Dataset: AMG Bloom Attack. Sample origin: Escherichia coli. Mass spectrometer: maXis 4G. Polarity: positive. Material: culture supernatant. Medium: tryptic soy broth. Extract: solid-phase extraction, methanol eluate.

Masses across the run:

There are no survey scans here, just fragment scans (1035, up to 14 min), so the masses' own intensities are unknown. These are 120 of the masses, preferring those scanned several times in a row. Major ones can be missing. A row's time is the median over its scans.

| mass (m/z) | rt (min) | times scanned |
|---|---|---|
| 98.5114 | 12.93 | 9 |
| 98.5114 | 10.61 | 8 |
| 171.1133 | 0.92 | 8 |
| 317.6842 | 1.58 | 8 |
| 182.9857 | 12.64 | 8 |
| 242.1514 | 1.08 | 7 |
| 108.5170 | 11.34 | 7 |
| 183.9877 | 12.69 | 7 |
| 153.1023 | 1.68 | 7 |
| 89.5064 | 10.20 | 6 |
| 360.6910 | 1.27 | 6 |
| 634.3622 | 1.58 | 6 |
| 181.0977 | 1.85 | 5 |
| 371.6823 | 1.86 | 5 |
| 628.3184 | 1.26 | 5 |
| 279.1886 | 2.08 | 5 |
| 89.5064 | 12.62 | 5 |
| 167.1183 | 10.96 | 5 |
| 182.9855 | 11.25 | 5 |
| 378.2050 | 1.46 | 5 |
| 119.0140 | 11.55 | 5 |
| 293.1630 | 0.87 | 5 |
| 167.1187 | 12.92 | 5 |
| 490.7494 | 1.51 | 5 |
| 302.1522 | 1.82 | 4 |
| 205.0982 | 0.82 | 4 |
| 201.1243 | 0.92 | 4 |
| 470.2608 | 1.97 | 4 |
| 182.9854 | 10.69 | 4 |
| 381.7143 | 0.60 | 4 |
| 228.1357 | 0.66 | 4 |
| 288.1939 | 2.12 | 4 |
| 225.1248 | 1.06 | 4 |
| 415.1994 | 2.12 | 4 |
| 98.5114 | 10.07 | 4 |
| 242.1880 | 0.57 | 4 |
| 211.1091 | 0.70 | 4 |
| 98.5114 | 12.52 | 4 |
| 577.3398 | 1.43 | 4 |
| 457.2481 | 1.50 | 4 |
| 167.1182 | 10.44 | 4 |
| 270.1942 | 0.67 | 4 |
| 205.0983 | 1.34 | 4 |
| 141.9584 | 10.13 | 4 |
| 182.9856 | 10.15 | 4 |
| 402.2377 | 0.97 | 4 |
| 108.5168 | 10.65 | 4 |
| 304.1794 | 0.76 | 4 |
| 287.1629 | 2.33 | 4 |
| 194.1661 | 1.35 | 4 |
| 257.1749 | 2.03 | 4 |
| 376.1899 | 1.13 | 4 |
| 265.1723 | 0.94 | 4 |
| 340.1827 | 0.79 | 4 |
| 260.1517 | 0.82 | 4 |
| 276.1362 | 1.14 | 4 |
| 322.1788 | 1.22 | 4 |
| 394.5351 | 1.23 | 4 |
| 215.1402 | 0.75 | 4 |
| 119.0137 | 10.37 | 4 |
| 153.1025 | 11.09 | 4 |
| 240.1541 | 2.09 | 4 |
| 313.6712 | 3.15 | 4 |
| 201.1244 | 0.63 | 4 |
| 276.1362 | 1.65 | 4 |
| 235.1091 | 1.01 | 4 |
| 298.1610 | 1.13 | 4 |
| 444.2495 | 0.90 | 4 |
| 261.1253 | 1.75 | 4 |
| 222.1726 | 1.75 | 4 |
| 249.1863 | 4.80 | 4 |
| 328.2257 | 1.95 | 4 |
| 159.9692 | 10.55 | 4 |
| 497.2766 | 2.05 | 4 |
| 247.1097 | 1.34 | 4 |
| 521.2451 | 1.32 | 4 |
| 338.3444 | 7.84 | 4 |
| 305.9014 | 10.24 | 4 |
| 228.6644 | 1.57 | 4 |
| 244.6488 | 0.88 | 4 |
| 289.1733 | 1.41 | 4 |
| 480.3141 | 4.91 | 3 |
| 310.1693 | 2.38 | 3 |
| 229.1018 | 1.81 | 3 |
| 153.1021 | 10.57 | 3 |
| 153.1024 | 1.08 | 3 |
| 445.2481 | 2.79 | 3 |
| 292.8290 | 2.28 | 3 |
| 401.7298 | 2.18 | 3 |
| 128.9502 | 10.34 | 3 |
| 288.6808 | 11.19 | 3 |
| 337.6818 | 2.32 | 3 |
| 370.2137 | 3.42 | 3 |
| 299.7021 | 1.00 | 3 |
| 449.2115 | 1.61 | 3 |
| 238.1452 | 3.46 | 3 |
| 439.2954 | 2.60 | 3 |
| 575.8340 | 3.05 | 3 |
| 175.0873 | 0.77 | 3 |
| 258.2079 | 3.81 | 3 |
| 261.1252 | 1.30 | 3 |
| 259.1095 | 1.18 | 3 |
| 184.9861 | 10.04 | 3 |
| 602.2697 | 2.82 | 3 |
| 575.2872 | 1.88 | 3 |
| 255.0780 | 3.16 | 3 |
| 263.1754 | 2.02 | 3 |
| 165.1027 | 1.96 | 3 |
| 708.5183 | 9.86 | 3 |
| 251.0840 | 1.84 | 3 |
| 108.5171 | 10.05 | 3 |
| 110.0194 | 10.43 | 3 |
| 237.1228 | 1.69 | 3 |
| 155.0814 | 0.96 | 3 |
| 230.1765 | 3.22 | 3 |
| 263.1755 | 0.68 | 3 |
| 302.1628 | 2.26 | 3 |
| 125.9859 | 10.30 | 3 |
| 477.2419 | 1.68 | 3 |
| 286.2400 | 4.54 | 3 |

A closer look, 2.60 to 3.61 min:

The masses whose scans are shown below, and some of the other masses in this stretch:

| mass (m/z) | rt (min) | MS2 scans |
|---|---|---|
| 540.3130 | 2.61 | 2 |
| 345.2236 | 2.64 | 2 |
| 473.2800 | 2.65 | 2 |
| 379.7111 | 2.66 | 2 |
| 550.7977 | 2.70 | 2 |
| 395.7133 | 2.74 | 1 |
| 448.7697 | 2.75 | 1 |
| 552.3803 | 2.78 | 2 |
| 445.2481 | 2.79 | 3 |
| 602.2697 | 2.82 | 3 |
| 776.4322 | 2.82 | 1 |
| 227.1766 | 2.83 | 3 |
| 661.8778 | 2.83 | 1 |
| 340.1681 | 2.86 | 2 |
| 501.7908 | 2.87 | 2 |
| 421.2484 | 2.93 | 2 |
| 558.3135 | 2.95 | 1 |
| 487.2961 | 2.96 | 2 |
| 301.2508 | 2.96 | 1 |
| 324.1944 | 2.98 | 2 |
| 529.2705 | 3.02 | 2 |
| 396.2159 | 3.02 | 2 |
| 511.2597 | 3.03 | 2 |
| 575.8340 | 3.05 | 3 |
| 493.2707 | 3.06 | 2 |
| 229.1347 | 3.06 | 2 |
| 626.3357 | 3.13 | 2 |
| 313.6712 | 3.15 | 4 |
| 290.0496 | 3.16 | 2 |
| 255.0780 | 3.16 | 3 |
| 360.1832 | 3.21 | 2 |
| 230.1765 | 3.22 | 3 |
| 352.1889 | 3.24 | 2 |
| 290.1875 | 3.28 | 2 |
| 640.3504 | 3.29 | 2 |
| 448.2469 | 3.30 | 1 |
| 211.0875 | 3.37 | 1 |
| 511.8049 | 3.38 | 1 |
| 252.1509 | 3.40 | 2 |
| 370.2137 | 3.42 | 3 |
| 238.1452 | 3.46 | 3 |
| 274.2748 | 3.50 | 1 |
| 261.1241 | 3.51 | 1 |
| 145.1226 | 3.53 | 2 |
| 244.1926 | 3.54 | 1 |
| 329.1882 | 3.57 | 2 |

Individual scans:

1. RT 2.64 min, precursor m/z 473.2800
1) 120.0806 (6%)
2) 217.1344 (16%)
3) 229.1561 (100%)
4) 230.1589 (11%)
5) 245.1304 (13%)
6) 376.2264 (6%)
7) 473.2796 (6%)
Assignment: Likely formula C25H36N4O5 ([M+H]+, ion C25H37N4O5+). Likely class: Polypeptides.
Chance of each structure for C25H36N4O5 [M+H]+: CCC(C)C(NC(=O)C1CCCN1C(=O)C(Cc1ccccc1)NC(=O)C1CCCN1)C(=O)O (in silico): 19%; CC(C)CC(NC(=O)C1CCCN1C(=O)C(Cc1ccccc1)NC(=O)C1CCCN1)C(=O)O (in silico): 3%; not listed: 78%
Assigned peaks: 120.0806: C8H10N+; 217.1344: C13H17N2O+; 245.1304: C19H17+; 473.2796: C25H37N4O5+ precursor

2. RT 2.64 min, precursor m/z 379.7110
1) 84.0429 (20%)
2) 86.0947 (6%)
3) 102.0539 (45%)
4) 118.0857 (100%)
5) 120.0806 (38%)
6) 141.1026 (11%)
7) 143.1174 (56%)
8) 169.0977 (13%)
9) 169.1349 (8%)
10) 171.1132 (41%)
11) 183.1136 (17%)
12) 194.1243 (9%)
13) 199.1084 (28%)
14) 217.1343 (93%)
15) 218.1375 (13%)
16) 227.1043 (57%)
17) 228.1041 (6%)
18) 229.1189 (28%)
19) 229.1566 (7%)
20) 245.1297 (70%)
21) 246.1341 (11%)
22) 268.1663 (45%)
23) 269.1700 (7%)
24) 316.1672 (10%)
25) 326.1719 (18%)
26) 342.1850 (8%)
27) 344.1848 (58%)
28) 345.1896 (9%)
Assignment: Small ions: 120.0806 C8H10N+, 118.0857 C5H12NO2+, 102.0539 C4H8NO2+, 86.0947 C5H12N+. Often a marker: 120.0806 (phenylalanine immonium); isomers are possible. Formula: undetermined. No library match.

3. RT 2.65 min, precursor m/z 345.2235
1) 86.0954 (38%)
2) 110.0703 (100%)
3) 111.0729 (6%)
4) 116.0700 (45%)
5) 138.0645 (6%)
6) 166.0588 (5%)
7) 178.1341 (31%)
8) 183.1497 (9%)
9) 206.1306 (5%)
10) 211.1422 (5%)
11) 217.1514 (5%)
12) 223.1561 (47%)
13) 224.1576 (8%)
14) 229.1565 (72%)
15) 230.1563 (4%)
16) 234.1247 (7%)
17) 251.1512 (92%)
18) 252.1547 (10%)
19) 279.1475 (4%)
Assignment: Reads as magnesium adduct ion (MgC13H34N2O5Na+).

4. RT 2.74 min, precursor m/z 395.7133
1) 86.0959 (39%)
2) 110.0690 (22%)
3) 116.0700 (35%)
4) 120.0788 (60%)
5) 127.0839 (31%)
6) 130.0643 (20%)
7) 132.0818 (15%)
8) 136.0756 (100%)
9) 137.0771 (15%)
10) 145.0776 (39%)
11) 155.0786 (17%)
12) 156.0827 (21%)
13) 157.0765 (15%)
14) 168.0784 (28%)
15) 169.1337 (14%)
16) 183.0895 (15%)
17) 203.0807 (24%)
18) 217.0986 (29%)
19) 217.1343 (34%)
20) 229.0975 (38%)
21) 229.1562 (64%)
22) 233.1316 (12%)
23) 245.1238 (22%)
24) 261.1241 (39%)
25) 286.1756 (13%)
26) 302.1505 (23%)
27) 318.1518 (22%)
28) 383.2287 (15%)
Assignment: Small ions: 116.0700 C5H10NO2+, 86.0959 C5H12N+. Often a marker: 86.0959 (leucine or isoleucine immonium); isomers are possible. Formula: undetermined. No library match.

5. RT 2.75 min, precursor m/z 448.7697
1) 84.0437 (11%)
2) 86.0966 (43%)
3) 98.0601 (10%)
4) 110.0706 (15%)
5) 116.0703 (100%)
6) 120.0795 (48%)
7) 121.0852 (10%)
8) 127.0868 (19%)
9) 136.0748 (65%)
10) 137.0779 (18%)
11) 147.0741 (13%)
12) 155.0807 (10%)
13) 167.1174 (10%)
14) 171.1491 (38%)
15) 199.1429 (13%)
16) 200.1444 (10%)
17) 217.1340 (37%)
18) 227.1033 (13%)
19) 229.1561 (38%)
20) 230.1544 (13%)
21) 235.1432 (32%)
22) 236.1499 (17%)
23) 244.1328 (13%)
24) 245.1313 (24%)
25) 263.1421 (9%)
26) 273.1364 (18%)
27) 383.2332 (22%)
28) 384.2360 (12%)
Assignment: Small ions: 116.0703 C5H10NO2+, 86.0966 C5H12N+. Often a marker: 86.0966 (leucine or isoleucine immonium); isomers are possible. Formula: undetermined. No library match.

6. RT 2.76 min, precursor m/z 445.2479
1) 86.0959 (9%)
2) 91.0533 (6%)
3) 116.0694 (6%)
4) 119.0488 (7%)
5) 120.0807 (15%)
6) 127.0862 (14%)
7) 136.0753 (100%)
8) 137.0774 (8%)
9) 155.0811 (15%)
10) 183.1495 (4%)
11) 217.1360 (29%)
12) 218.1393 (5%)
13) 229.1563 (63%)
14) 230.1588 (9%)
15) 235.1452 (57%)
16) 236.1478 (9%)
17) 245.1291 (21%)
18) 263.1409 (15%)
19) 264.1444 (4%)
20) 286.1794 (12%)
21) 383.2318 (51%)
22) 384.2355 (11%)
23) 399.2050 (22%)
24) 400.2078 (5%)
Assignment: Mass differences fit C2H6O to 399.2050. Small ions: 120.0807 C8H10N+, 116.0694 C5H10NO2+, 86.0959 C5H12N+. Formula: undetermined. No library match.

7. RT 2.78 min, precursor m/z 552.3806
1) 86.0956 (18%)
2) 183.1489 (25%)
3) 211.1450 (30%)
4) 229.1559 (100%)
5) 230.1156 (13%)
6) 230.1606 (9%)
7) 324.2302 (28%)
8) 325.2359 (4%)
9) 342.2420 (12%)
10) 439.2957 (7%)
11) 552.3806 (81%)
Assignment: Likely formula C28H49N5O6 ([M+H]+, ion C28H50N5O6+). Likely class: Carboxylic acids and derivatives.
Chance of each structure for C28H49N5O6 [M+H]+: CC(C)CC(N)C(=O)N1CCCC1C(=O)NC(CC(C)C)C(=O)N1CCCC1C(=O)NC(CC(C)C)C(=O)O: 33%; CCC(C)C(N)C(=O)N1CCCC1C(=O)NC(C(=O)N1CCCC1C(=O)NC(C(=O)O)C(C)CC)C(C)CC (in silico): 10%; not listed: 57%
Assigned peaks: 86.0956: C5H12N+; 183.1489: C10H19N2O+; 211.1450: C11H19N2O2+; 324.2302: C17H30N3O3+; 342.2420: C22H32NO2+; 439.2957: C27H39N2O3+; 552.3806: C28H50N5O6+ precursor

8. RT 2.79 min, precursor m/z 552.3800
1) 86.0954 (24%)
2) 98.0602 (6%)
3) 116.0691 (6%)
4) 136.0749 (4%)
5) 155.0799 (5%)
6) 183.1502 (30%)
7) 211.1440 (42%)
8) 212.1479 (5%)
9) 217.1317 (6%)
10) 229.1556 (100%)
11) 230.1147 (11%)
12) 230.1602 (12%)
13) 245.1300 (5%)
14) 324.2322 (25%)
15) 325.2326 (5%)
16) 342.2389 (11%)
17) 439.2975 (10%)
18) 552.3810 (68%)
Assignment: Small ions: 116.0691 C5H10NO2+, 86.0954 C5H12N+. Often a marker: 86.0954 (leucine or isoleucine immonium); isomers are possible. Formula: undetermined. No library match.

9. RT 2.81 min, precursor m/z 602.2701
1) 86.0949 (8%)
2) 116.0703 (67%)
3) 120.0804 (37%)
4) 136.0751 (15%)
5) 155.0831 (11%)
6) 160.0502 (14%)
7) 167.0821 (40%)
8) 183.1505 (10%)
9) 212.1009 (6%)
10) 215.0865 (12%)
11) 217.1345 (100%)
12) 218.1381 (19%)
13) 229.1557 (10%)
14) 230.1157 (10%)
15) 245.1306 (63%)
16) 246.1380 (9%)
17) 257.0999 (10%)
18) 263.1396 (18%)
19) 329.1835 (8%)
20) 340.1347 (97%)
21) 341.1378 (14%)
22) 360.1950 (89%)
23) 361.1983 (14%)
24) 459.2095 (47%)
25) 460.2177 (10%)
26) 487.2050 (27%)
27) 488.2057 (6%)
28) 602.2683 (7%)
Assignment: Likely formula C29H39N5O7S ([M+H]+, ion C29H40N5O7S+). Likely class: Polypeptides.
Chance of each structure for C29H39N5O7S [M+H]+: CSCCC(NC(=O)C1CCC(=O)N1)C(=O)N1CCCC1C(=O)NC(Cc1ccccc1)C(=O)N1CCCC1C(=O)O (in silico): 21%; not listed: 79%
Assigned peaks: 86.0949: C5H12N+; 116.0703: C5H10NO2+; 120.0804: C8H10N+; 136.0751: C8H10NO+; 160.0502: C8H6N3O+; 167.0821: C8H11N2O2+; 183.1505: C10H19N2O+; 212.1009: C9H14N3O3+; 230.1157: C14H16NO2+; 246.1380: C9H20N5OS+; 602.2683: C29H40N5O7S+ precursor

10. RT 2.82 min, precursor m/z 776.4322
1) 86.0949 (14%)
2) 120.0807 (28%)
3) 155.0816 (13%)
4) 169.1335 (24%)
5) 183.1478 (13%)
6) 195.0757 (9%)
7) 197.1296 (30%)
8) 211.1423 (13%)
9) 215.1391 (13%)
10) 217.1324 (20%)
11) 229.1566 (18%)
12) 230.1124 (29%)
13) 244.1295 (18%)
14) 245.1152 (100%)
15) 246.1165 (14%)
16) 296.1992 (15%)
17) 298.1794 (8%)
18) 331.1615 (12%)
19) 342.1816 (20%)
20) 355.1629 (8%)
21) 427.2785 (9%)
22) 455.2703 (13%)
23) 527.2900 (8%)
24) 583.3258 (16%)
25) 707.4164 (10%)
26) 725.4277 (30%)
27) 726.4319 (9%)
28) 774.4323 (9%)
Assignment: Small ions: 120.0807 C8H10N+, 86.0949 C5H12N+. Often a marker: 120.0807 (phenylalanine immonium); isomers are possible. Formula: undetermined. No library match.

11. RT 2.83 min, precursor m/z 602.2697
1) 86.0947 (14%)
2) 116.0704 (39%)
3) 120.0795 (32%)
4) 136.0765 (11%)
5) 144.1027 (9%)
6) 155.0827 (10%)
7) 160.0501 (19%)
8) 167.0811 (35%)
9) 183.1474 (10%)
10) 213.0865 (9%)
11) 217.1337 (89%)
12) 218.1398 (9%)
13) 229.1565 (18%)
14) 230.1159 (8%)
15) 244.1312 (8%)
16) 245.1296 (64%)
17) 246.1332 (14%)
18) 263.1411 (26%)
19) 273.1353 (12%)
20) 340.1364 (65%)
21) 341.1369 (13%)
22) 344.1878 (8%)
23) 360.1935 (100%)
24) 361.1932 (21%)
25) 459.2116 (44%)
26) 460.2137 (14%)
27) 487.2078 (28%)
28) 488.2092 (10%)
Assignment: Likely formula C29H39N5O7S ([M+H]+, ion C29H40N5O7S+). Likely class: Polypeptides.
Chance of each structure for C29H39N5O7S [M+H]+: CSCCC(NC(=O)C1CCC(=O)N1)C(=O)N1CCCC1C(=O)NC(Cc1ccccc1)C(=O)N1CCCC1C(=O)O (in silico): 21%; not listed: 79%
Assigned peaks: 86.0947: C5H12N+; 116.0704: C5H10NO2+; 120.0795: C8H10N+; 136.0765: C8H10NO+; 144.1027: C7H14NO2+; 155.0827: C7H11N2O2+; 160.0501: C8H6N3O+; 167.0811: C8H11N2O2+; 213.0865: C9H13N2O4+; 217.1337: C13H17N2O+; 230.1159: C14H16NO2+

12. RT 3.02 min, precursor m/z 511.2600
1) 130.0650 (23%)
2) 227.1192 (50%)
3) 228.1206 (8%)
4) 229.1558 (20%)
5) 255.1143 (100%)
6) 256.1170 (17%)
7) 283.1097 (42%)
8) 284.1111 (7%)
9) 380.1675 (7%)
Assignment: Likely formula C27H34N4O6 ([M+H]+, ion C27H35N4O6+).
Assigned peaks: 130.0650: C9H8N+; 227.1192: C14H15N2O+; 283.1097: C16H15N2O3+

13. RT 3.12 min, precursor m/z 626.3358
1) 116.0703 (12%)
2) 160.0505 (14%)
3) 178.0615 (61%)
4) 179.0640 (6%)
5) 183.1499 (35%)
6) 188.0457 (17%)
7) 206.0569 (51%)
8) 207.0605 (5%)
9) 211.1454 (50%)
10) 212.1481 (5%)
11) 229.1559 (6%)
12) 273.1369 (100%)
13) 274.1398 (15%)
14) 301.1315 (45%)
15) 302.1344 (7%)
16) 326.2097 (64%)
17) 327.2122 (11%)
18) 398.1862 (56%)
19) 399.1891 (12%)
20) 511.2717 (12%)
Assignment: Likely formula C31H43N7O7 ([M+H]+, ion C31H44N7O7+). Likely class: Carboxylic acids and derivatives.
Assigned peaks: 116.0703: C5H10NO2+; 160.0505: C8H6N3O+; 178.0615: C8H8N3O2+; 183.1499: C10H19N2O+; 188.0457: C9H6N3O2+; 273.1369: C19H17N2+

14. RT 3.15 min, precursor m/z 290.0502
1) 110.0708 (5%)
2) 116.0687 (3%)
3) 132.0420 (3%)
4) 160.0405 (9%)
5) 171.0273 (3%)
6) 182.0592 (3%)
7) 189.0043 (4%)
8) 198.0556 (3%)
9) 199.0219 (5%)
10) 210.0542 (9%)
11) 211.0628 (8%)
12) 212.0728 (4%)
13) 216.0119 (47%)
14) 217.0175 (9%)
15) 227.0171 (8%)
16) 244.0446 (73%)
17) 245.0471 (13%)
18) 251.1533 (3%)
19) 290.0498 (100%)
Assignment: Likely formula C14H11NO4S ([M+H]+, ion C14H12NO4S+). Likely class: Naphthalenes.
Chance of each structure for C14H11NO4S [M+H]+: O=C1C2=C(SCCC(C(=O)O)N2)C(=O)c2ccccc21 (in silico): 20%; not listed: 80%
Assigned peaks: 160.0405: C9H6NO2+; 171.0273: C11H7S+; 182.0592: C12H8NO+; 198.0556: C12H8NO2+; 199.0219: C12H7OS+; 210.0542: C13H8NO2+; 216.0119: C11H6NO2S+; 227.0171: C13H7O2S+; 244.0446: C13H10NO2S+; 290.0498: C14H12NO4S+ precursor

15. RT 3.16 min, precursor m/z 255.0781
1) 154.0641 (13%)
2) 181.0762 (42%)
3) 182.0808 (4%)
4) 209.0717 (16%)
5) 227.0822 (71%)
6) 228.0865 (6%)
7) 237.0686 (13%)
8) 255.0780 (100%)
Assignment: Likely formula C14H10N2O3 ([M+H]+, ion C14H11N2O3+).
Chance of each structure for C14H10N2O3 [M+H]+: 9H-Pyrido(3,4-b)indole-3-carboxylic acid, 1-acetyl-, CC(=O)c1nc(C(=O)O)cc2c1[nH]c1ccccc12: 15%; O=C(O)c1cc2c([nH]c3ccccc32)c(C=CO)n1 (in silico): 10%; not listed: 75%
Assigned peaks: 154.0641: C11H8N+; 181.0762: C12H9N2+; 209.0717: C13H9N2O+; 227.0822: C13H11N2O2+; 255.0780: C14H11N2O3+ precursor

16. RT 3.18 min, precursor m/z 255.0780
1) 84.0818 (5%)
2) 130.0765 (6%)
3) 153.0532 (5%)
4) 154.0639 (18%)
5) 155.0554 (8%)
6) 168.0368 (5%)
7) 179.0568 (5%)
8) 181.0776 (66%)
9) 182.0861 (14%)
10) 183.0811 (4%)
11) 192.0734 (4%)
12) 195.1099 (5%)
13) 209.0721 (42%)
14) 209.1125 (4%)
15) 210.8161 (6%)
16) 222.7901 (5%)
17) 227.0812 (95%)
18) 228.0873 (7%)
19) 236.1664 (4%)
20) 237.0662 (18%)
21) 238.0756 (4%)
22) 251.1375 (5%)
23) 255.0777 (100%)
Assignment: Likely formula C14H10N2O3 ([M+H]+, ion C14H11N2O3+).
Chance of each structure for C14H10N2O3 [M+H]+: 9H-Pyrido(3,4-b)indole-3-carboxylic acid, 1-acetyl-, CC(=O)c1nc(C(=O)O)cc2c1[nH]c1ccccc12: 9%; O=C(O)c1cc2c([nH]c3ccccc32)c(C=CO)n1 (in silico): 8%; not listed: 83%
Assigned peaks: 154.0639: C11H8N+; 209.0721: C13H9N2O+; 227.0812: C13H11N2O2+; 237.0662: C14H9N2O2+; 255.0777: C14H11N2O3+ precursor

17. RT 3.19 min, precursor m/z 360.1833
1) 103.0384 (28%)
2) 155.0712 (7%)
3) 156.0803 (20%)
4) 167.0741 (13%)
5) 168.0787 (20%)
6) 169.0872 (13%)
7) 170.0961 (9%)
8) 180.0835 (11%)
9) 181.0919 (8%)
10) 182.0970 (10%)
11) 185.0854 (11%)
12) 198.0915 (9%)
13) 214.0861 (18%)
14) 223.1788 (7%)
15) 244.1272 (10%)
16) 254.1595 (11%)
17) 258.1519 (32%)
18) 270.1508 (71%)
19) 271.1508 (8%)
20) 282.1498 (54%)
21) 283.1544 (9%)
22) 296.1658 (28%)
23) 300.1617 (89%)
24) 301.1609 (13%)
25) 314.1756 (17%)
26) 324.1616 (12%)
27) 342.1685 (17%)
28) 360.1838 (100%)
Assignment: Likely formula C20H25NO5 ([M+H]+, ion C20H26NO5+).
Assigned peaks: 103.0384: C4H7O3+; 155.0712: C8H11O3+; 156.0803: C11H10N+; 168.0787: C12H10N+; 169.0872: C9H13O3+; 170.0961: C12H12N+; 182.0970: C13H12N+; 198.0915: C13H12NO+; 214.0861: C13H12NO2+; 270.1508: C17H20NO2+; 271.1508: C14H23O5+; 282.1498: C18H20NO2+; 296.1658: C19H22NO2+; 300.1617: C18H22NO3+; 314.1756: C19H24NO3+; 324.1616: C20H22NO3+; 342.1685: C20H24NO4+; 360.1838: C20H26NO5+ precursor

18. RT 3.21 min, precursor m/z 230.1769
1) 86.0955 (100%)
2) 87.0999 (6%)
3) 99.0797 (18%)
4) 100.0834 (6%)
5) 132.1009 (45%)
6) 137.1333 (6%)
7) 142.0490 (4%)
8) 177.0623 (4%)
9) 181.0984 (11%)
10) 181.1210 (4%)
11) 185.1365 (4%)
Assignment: Likely formula C12H23NO3 ([M+H]+, ion C12H24NO3+). Likely class: Carboxylic acids and derivatives.
Assigned peaks: 86.0955: C5H12N+; 99.0797: C6H11O+; 132.1009: C6H14NO2+; 137.1333: C10H17+; 181.1210: C11H17O2+

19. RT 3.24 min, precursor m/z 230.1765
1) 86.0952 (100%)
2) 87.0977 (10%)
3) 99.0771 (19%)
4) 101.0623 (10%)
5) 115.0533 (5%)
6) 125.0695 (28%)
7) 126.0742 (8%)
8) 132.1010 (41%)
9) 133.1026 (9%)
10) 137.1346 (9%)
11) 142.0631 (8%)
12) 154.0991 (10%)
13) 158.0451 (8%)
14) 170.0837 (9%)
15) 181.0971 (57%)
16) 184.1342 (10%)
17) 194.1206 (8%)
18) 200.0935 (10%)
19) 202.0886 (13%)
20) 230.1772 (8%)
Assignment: Likely formula C12H23NO3 ([M+H]+, ion C12H24NO3+).
Chance of each structure for C12H23NO3 [M+H]+: 2-(hexanoylamino)hexanoic acid, CCCCCC(=O)NC(CCCC)C(=O)O: 20%; Leu-C6:0, CCCCCC(=O)NC(CC(C)C)C(=O)O (in silico): 9%; 2-(4-methylpentanoylamino)hexanoic acid, CCCCC(NC(=O)CCC(C)C)C(=O)O: 6%; 4-methyl-2-(3-methylpentanoylamino)pentanoic acid, CCC(C)CC(=O)NC(CC(C)C)C(=O)O: 3%; not listed: 62%
Assigned peaks: 86.0952: C5H12N+; 115.0533: C9H7+; 132.1010: C6H14NO2+; 184.1342: C10H18NO2+; 230.1772: C12H24NO3+ precursor

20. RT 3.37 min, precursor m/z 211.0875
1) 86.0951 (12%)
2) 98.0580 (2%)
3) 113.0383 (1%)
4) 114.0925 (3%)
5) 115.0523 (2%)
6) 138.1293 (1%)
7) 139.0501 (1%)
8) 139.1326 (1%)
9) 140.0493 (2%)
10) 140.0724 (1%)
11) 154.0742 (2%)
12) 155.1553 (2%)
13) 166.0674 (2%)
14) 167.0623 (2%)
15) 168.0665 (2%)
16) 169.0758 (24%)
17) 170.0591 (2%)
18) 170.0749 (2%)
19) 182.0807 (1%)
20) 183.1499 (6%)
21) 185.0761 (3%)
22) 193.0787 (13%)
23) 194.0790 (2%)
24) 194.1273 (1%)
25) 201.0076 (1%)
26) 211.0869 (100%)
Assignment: The ion is C13H11N2O+. A better scan would help confirm this.

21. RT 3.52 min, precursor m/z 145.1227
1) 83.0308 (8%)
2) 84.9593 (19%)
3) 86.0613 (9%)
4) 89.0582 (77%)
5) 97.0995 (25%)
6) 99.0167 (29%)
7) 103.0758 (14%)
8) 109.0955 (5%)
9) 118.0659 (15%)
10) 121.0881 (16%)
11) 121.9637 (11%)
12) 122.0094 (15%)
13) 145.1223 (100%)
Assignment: Likely formula C8H16O2 ([M+H]+, ion C8H17O2+).

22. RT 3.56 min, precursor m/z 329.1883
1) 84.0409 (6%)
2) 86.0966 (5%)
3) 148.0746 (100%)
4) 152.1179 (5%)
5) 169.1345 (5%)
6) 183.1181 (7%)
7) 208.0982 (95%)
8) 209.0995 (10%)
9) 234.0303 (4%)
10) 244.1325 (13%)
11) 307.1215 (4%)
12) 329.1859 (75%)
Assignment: Tentative composition C19H25N2O3+.
Assigned peaks: 86.0966: C5H12N+; 148.0746: C9H10NO+; 169.1345: C9H17N2O+; 183.1181: C14H15+; 244.1325: C15H18NO2+; 329.1859: C19H25N2O3+ precursor

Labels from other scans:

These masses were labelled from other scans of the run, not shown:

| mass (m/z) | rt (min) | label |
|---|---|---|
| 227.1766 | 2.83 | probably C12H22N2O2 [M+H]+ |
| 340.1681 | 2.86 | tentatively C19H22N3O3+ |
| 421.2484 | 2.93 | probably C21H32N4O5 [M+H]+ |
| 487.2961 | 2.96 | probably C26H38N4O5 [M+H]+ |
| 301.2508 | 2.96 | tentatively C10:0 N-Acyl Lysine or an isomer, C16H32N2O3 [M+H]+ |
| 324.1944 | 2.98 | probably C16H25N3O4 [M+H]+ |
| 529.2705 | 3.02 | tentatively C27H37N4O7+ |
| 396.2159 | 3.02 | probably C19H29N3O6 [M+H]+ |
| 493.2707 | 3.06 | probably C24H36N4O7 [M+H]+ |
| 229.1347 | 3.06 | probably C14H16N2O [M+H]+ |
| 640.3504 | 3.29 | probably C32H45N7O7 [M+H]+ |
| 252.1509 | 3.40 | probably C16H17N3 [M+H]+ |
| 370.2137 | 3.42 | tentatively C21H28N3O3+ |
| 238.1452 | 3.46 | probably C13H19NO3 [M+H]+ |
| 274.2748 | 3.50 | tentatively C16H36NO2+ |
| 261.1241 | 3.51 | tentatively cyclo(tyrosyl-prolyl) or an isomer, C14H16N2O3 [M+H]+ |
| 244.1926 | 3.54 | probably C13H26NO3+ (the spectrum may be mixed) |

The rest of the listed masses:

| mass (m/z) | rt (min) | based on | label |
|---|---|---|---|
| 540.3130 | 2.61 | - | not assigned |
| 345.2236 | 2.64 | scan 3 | probably a magnesium adduct ion |
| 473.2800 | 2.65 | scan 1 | probably C25H36N4O5 [M+H]+ |
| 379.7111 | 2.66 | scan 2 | not assigned |
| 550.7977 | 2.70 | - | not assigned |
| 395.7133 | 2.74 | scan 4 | not assigned |
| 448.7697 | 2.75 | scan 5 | not assigned |
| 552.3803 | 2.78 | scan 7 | probably C28H49N5O6 [M+H]+ |
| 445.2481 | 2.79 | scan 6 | not assigned |
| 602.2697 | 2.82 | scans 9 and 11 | probably C29H39N5O7S [M+H]+ |
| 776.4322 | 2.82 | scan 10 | not assigned |
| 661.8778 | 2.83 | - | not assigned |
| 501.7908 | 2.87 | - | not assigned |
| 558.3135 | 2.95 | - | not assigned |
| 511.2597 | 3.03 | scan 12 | probably C27H34N4O6 [M+H]+ |
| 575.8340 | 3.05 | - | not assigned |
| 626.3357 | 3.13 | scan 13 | probably C31H43N7O7 [M+H]+ |
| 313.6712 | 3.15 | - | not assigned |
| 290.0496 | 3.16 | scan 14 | probably C14H11NO4S [M+H]+ |
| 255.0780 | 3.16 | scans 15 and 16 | probably C14H10N2O3 [M+H]+ |
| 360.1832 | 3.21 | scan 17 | probably C20H25NO5 [M+H]+ |
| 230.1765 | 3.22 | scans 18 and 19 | probably C12H23NO3 [M+H]+ |
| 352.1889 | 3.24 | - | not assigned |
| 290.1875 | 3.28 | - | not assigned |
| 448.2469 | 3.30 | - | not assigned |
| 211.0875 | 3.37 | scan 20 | probably C13H11N2O+ |
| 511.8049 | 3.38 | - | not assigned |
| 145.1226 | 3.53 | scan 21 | probably C8H16O2 [M+H]+ |
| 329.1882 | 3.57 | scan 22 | tentatively C19H25N2O3+ |